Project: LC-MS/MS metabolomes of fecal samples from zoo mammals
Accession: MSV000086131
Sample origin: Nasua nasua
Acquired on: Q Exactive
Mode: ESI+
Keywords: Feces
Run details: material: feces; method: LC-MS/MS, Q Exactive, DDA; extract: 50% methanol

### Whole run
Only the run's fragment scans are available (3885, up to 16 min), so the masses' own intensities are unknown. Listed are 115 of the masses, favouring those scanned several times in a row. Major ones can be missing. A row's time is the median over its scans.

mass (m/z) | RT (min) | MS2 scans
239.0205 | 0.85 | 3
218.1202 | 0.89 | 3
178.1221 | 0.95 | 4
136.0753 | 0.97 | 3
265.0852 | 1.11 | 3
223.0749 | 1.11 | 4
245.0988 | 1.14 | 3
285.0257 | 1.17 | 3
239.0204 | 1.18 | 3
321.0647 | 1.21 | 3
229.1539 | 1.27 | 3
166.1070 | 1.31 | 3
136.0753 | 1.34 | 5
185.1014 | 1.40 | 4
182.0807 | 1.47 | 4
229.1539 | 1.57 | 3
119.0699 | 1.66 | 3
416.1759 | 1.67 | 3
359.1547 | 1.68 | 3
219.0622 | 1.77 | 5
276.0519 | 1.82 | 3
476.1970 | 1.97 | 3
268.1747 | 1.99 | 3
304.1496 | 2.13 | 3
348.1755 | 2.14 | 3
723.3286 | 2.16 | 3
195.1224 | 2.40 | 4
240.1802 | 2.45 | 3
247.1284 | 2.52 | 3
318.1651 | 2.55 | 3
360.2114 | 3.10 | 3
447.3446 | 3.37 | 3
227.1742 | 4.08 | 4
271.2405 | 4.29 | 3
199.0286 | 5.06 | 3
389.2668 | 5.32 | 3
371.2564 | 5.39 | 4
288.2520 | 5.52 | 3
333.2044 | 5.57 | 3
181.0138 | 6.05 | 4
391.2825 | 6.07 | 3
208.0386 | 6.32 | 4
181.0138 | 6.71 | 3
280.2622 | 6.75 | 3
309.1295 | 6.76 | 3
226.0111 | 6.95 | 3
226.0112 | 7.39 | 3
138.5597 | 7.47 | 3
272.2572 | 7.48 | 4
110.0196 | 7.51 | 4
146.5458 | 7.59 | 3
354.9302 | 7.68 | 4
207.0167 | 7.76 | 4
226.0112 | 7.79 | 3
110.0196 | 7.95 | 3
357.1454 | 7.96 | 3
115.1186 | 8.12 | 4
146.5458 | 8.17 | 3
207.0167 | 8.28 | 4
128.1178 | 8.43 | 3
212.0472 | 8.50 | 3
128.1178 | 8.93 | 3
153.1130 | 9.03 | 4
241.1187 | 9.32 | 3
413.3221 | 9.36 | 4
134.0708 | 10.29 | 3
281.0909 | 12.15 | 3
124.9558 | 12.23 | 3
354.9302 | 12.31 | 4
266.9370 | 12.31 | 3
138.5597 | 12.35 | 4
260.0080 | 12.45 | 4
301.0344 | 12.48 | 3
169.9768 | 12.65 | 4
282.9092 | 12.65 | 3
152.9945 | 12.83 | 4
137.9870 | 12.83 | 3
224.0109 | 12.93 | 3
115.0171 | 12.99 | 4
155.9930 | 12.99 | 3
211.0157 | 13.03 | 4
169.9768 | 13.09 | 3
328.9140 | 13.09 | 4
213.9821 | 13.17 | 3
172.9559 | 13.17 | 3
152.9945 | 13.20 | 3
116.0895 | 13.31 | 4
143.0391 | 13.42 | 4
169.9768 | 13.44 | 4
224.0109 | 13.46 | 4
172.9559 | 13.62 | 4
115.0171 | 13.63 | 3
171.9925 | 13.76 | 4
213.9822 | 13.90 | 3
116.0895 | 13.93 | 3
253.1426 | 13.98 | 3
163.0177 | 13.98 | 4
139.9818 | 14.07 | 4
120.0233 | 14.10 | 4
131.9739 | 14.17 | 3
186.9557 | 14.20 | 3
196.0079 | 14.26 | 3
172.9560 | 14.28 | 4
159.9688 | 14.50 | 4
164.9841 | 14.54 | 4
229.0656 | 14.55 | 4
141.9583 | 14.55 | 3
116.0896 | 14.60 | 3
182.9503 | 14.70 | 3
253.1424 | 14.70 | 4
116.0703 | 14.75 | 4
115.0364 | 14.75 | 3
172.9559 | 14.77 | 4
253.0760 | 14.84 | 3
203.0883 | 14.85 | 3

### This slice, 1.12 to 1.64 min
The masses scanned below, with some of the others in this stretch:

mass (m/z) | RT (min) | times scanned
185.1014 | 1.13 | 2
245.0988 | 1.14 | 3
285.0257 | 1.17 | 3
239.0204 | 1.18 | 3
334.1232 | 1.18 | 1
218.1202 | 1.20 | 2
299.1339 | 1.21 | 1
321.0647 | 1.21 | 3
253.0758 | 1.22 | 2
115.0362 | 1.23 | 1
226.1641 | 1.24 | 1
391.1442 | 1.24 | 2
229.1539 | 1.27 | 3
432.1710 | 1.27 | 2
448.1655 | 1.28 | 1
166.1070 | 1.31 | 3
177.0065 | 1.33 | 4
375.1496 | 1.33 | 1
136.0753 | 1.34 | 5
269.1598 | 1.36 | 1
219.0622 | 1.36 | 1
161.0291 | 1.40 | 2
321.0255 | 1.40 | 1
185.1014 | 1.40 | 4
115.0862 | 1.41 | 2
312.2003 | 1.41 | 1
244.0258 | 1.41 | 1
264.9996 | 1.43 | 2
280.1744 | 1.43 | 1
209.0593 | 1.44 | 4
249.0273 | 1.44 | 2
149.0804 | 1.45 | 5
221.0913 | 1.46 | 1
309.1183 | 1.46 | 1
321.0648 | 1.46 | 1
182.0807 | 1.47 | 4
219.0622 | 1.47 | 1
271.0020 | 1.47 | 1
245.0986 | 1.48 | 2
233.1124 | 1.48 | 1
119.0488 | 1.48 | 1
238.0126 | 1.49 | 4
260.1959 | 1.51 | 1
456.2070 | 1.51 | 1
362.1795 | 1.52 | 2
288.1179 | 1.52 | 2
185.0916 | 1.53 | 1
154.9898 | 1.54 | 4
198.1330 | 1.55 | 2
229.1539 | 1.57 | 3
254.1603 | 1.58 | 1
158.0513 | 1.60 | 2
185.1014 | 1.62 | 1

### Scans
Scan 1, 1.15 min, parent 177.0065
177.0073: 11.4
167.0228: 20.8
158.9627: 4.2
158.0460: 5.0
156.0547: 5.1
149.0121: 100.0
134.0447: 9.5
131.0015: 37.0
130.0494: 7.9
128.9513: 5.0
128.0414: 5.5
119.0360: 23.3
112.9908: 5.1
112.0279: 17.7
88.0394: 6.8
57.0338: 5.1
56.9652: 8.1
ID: Reads as metal adduct ion.

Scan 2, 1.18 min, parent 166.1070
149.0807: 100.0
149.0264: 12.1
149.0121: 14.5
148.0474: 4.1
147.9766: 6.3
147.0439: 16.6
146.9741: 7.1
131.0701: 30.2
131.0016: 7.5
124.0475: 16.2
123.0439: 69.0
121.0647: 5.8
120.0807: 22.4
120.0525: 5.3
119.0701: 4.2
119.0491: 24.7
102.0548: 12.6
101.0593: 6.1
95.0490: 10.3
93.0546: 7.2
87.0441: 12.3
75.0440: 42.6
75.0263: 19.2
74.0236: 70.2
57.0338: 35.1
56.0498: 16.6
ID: The ion is C6H16NO4+.
Annotated peaks:
- 57.0338 = C3H5O+
- 75.0440 = C3H7O2+ (loss of C3H9NO2)
- 87.0441 = C4H7O2+
- 93.0546 = C3H9O3+ (loss of C3H7NO)
- 95.0490 = C6H7O+
- 101.0593 = C5H9O2+
- 119.0701 = C5H11O3+ (loss of CH5NO)
- 131.0701 = C6H11O3+ (loss of H2O + NH3)
- 149.0807 = C6H13O4+ (loss of NH3)

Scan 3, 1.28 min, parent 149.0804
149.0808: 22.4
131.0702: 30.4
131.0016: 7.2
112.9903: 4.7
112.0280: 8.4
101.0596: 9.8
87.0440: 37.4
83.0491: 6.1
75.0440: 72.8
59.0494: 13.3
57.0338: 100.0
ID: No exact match. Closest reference: Ethylene glycol diglycidyl ether, C(COCC1CO1)OCC1CO1 ([M+H]+ 175.0965), shifted by -26.0157 (-C2H2). Likely C6H12O4, observed as [M+H]+. The link is tentative.
Annotated peaks:
- 57.0338 = C3H5O+ (loss of C3H8O3)
- 59.0494 = C3H7O+ (loss of C3H6O3)
- 75.0440 = C3H7O2+ (loss of C3H6O2)
- 83.0491 = C5H7O+
- 87.0440 = C4H7O2+ (loss of C2H6O2)
- 101.0596 = C5H9O2+ (loss of CH4O2)
- 131.0702 = C6H11O3+ (loss of H2O)
- 149.0808 = C6H13O4+ precursor

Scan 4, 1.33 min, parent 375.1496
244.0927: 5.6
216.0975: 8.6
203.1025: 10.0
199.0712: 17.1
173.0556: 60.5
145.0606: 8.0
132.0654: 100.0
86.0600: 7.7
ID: Likely formula C14H22N4O8 ([M+H]+, ion C14H23N4O8+).
Annotated peaks:
- 86.0600 = C4H8NO+
- 132.0654 = C5H10NO3+
- 145.0606 = C5H9N2O3+
- 173.0556 = C6H9N2O4+
- 199.0712 = C8H11N2O4+
- 203.1025 = C8H15N2O4+
- 216.0975 = C8H14N3O4+
- 244.0927 = C9H14N3O5+

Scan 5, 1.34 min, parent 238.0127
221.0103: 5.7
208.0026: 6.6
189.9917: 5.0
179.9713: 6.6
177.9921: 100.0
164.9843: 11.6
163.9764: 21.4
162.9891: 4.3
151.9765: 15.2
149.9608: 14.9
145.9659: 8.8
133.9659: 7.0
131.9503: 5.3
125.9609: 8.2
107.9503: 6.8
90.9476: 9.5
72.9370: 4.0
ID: Reads as inorganic or metal-containing ion.

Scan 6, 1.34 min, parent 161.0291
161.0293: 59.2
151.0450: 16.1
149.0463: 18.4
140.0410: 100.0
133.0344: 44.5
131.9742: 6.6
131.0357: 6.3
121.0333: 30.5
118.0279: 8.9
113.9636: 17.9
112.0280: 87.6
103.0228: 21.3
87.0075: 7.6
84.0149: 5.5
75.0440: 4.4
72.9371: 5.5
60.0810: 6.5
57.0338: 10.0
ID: Reads as magnesium adduct ion (MgC5H8NO2Na+).

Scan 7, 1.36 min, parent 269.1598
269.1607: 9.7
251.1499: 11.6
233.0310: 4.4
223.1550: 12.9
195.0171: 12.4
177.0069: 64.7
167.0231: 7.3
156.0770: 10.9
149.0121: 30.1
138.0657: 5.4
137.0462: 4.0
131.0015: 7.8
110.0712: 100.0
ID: Tentatively Histidinyl-Isoleucine, CCC(C)C(NC(=O)C(N)Cc1c[nH]cn1)C(=O)O or a related isomer (C12H20N4O3, [M+H]+).
Annotated peaks:
- 110.0712 = C5H8N3+
- 137.0462 = C5H5N4O+
- 138.0657 = C6H8N3O+
- 156.0770 = C6H10N3O2+
- 223.1550 = C11H19N4O+ (loss of CH2O2)
- 251.1499 = C12H19N4O2+ (loss of H2O)
- 269.1607 = C12H21N4O3+ precursor

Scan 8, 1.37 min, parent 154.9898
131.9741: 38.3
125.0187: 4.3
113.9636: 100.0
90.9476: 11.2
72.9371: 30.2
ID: Reads as inorganic or metal-containing ion.

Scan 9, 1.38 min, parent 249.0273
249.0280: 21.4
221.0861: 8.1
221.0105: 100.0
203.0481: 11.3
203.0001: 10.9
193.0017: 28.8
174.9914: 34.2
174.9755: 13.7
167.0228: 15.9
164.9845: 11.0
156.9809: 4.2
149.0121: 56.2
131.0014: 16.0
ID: Reads as metal adduct ion.

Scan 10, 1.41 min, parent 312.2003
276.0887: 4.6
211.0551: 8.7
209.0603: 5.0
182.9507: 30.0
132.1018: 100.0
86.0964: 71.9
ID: Fragments with one fitting formula: 132.1018 C6H14NO2+, 86.0964 C5H12N+. Often a marker: 86.0964 (leucine or isoleucine immonium); isomers are possible.

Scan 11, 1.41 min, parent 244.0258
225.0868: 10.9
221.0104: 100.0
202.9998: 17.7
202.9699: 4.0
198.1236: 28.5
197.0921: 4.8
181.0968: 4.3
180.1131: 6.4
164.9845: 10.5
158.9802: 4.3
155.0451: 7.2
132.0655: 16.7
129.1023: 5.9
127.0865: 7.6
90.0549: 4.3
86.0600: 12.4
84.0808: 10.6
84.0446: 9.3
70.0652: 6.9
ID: Fragments with one fitting formula: 86.0600 C4H8NO+, 84.0446 C4H6NO+, 70.0652 C4H8N+.

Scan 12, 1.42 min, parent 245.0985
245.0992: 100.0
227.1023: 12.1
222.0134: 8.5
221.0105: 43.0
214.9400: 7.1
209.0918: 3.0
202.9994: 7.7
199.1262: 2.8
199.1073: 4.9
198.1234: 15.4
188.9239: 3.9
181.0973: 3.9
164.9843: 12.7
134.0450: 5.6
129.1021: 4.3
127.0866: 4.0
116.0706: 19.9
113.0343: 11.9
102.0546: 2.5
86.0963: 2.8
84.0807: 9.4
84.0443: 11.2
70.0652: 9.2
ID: No confident match or formula.

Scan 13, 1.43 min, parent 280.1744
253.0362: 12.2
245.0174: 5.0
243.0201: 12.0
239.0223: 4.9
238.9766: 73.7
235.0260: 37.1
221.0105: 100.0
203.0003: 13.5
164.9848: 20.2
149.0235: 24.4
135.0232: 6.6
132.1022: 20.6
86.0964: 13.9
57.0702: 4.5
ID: Fragments with one fitting formula: 132.1022 C6H14NO2+, 86.0964 C5H12N+.

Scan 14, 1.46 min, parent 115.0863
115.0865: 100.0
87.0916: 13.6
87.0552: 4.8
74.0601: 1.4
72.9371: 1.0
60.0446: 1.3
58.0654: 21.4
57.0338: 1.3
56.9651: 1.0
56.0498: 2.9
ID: Tentatively 1,3-Dimethyl-2-imidazolidinone, CN1CCN(C)C1=O (C5H10N2O, [M+H]+).
Ranked candidates for C5H10N2O [M+H]+:
- 1,3-Dimethyl-2-imidazolidinone, CN1CCN(C)C1=O 66%
- 1-methylpiperazin-2-one, CN1CCNCC1=O 7%
- not listed 27%
Annotated peaks:
- 56.0498 = C3H6N+ (loss of C2H5NO)
- 57.0338 = C3H5O+ (loss of C2H6N2)
- 58.0654 = C3H8N+ (loss of C2H3NO)
- 60.0446 = C2H6NO+ (loss of C3H5N)
- 74.0601 = C3H8NO+ (loss of C2H3N)
- 87.0552 = C3H7N2O+ (loss of C2H4)
- 87.0916 = C4H11N2+ (loss of CO)
- 115.0865 = C5H11N2O+ precursor

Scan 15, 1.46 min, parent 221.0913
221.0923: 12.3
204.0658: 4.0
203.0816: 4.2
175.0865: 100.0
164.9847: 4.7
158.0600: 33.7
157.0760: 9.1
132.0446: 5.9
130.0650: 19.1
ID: Likely formula C11H12N2O3 ([M+H]+, ion C11H13N2O3+).
Ranked candidates for C11H12N2O3 [M+H]+:
- Oxindolylalanine, NC(CC1C(=O)Nc2ccccc21)C(=O)O 50%
- O=C(O)C1CC2c3ccccc3NOC2N1 4%
- 2-(3-amino-2-oxo-3,4-dihydro-1H-quinolin-4-yl)acetic acid, NC1C(=O)Nc2ccccc2C1CC(=O)O 4%
- O=C(O)C1CC2(O)c3ccccc3NC2N1 3%
- not listed 39%
Annotated peaks:
- 130.0650 = C9H8N+ (loss of C2H5NO3)
- 132.0446 = C8H6NO+ (loss of C3H7NO2)
- 157.0760 = C10H9N2+ (loss of CH2O2 + H2O)
- 158.0600 = C10H8NO+ (loss of CH5NO2)
- 175.0865 = C10H11N2O+ (loss of CH2O2)
- 203.0816 = C11H11N2O2+ (loss of H2O)
- 204.0658 = C11H10NO3+ (loss of NH3)
- 221.0923 = C11H13N2O3+ precursor

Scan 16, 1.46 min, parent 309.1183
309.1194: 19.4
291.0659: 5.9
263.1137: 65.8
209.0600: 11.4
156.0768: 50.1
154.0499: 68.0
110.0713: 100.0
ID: Likely formula C13H16N4O5 ([M+H]+, ion C13H17N4O5+).
Ranked candidates for C13H16N4O5 [M+H]+:
- O=C(CCN1C(=O)CCC1=O)NC(Cc1cnc[nH]1)C(=O)O (in silico) 18%
- not listed 82%
Annotated peaks:
- 110.0713 = C5H8N3+
- 154.0499 = C7H8NO3+
- 156.0768 = C6H10N3O2+
- 263.1137 = C12H15N4O3+ (loss of CH2O2)
- 309.1194 = C13H17N4O5+ precursor

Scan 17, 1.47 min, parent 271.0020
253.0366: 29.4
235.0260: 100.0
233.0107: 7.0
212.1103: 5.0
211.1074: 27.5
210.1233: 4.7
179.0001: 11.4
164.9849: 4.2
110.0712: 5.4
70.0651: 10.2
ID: Tentative formulas, best first: C11H9Cl2N2O2+ 0.55. Top candidate: [M+H]+ of C11H8Cl2N2O2. Under C11H9Cl2N2O2+: assigned ions: 235.0260 C11H8ClN2O2+, 179.0001 C8H4ClN2O+. Mass differences fit HCl to 235.0260.

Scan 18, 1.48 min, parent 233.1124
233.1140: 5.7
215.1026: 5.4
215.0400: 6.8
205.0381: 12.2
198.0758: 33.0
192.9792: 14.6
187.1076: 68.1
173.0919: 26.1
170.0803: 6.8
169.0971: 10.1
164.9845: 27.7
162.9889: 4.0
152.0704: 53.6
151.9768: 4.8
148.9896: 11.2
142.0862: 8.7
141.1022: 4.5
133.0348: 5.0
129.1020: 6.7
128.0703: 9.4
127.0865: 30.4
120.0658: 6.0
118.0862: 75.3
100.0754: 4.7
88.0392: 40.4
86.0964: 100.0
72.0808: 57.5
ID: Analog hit: aspartylleucine | CC(C)CC(NC(=O)C(N)CC(=O)O)C(=O)O | [M+H]+ | delta -14.0157 | -CH2. That gives C9H16N2O5 ([M+H]+). Treat the relationship as a lead only.
Annotated peaks:
- 72.0808 = C4H10N+
- 86.0964 = C5H12N+
- 88.0392 = C3H6NO2+
- 118.0862 = C5H12NO2+
- 127.0865 = C6H11N2O+
- 129.1020 = C6H13N2O+
- 141.1022 = C7H13N2O+ (loss of C2H4O4)
- 142.0862 = C7H12NO2+ (loss of C2H5NO3)
- 152.0704 = C8H10NO2+
- 169.0971 = C8H13N2O2+ (loss of CH2O2 + H2O)
- 170.0803 = C8H12NO3+ (loss of CH5NO2)
- 173.0919 = C7H13N2O3+ (loss of C2H4O2)
- 187.1076 = C8H15N2O3+ (loss of CH2O2)
- 198.0758 = C9H12NO4+ (loss of H2O + NH3)
- 215.1026 = C9H15N2O4+ (loss of H2O)
- 233.1140 = C9H17N2O5+ precursor

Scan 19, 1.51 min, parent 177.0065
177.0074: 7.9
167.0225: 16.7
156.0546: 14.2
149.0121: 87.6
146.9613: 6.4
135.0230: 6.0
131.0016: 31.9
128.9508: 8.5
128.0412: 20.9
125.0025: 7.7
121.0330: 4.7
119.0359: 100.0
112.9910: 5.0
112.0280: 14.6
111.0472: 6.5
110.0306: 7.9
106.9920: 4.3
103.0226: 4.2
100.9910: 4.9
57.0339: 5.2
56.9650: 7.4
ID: Reads as metal adduct ion. A better scan would help confirm this.

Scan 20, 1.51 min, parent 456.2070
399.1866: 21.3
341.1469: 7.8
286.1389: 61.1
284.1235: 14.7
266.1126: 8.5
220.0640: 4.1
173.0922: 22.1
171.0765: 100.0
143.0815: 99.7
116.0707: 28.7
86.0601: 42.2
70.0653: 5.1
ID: Likely formula C19H29N5O8 ([M+H]+, ion C19H30N5O8+).
Ranked candidates for C19H29N5O8 [M+H]+:
- NCC(=O)N1CC(O)CC1C(=O)N1CC(O)CC1C(=O)NCC(=O)N1CCCC1C(=O)O (in silico) 22%
- not listed 78%
Annotated peaks:
- 70.0653 = C4H8N+
- 86.0601 = C4H8NO+
- 116.0707 = C5H10NO2+
- 143.0815 = C6H11N2O2+
- 171.0765 = C7H11N2O3+
- 173.0922 = C7H13N2O3+
- 266.1126 = C12H16N3O4+
- 284.1235 = C12H18N3O5+
- 286.1389 = C12H20N3O5+
- 399.1866 = C17H27N4O7+ (loss of C2H3NO)

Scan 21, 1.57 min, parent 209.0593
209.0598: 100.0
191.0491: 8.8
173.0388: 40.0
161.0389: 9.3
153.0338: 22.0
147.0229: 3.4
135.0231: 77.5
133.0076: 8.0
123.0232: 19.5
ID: Precursor ion composition C14H9O2+; no structure assigned.

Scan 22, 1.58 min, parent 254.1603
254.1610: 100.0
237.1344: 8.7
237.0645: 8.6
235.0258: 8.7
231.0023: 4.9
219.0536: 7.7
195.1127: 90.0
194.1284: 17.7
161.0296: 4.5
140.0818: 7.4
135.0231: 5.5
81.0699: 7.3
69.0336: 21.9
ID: Tentatively Verpacamide A, NC(N)=NCCCC1NC(=O)C2CCCN2C1=O or a related isomer (C11H19N5O2, [M+H]+).
Annotated peaks:
- 69.0336 = C4H5O+
- 81.0699 = C6H9+
- 140.0818 = C6H10N3O+
- 194.1284 = C10H16N3O+ (loss of CH4N2O)
- 195.1127 = C10H15N2O2+ (loss of CH5N3)
- 237.1344 = C11H17N4O2+ (loss of NH3)
- 254.1610 = C11H20N5O2+ precursor

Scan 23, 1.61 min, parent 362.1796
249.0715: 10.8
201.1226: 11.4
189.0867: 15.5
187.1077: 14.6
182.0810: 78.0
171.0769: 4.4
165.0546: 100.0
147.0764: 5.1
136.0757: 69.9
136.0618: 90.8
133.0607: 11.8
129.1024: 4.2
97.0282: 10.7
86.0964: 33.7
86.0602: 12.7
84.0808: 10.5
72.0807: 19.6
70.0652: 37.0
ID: Fragments with one fitting formula: 147.0764 C5H11N2O3+, 136.0757 C8H10NO+, 136.0618 C5H6N5+, 97.0282 C5H5O2+, 86.0964 C5H12N+, 86.0602 C4H8NO+, 84.0808 C5H10N+, 72.0807 C4H10N+, 70.0652 C4H8N+. Often a marker: 136.0757 (tyrosine immonium), 136.0618 (protonated adenine), 86.0964 (leucine or isoleucine immonium); isomers are possible.

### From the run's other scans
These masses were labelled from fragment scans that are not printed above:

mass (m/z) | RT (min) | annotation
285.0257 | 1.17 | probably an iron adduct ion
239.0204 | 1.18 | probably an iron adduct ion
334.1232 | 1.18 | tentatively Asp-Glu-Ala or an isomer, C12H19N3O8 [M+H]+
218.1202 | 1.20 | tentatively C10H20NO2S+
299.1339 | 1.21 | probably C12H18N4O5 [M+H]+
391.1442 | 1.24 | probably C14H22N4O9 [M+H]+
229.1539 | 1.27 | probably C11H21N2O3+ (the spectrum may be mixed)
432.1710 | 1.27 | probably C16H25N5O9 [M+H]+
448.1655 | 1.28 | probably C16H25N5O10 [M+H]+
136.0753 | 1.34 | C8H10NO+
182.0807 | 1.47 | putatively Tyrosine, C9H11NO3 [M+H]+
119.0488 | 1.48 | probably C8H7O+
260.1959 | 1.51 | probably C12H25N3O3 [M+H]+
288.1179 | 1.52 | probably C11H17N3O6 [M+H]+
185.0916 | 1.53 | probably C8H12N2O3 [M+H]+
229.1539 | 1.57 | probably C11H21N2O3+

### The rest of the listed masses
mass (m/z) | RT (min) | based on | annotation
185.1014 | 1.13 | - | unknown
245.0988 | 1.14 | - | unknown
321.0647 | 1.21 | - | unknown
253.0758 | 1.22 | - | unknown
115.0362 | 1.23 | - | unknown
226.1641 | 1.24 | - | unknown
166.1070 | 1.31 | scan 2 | C6H16NO4+
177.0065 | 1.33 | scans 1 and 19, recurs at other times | probably a metal adduct ion (perhaps background, or a peak's tail)
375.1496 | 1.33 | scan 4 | probably C14H22N4O8 [M+H]+
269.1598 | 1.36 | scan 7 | tentatively Histidinyl-Isoleucine or an isomer, C12H20N4O3 [M+H]+
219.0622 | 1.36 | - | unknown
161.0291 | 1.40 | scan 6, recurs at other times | probably a magnesium adduct ion (perhaps background, or a peak's tail)
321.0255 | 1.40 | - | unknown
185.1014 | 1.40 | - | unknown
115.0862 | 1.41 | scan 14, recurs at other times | tentatively 1,3-Dimethyl-2-imidazolidinone, C5H10N2O [M+H]+ (perhaps background, or a peak's tail)
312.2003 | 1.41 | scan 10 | unknown
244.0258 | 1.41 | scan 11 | unknown
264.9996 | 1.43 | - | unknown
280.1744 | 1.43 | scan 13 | unknown
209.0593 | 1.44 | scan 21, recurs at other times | C14H9O2+ (perhaps background, or a peak's tail)
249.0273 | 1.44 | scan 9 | probably a metal adduct ion
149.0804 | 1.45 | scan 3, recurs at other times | probably C6H12O4 [M+H]+ (perhaps background, or a peak's tail)
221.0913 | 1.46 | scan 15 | probably C11H12N2O3 [M+H]+
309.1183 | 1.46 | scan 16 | probably C13H16N4O5 [M+H]+
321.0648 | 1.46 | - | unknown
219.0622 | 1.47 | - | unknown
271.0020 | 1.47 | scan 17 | unknown
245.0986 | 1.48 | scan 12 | unknown
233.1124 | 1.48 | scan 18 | probably C9H16N2O5 [M+H]+
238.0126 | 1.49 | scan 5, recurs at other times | probably an inorganic or metal-containing ion (perhaps background, or a peak's tail)
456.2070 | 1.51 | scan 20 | probably C19H29N5O8 [M+H]+
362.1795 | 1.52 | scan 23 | unknown
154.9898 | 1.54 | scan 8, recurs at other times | probably an inorganic or metal-containing ion (perhaps background, or a peak's tail)
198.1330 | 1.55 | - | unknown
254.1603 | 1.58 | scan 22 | tentatively Verpacamide A or an isomer, C11H19N5O2 [M+H]+
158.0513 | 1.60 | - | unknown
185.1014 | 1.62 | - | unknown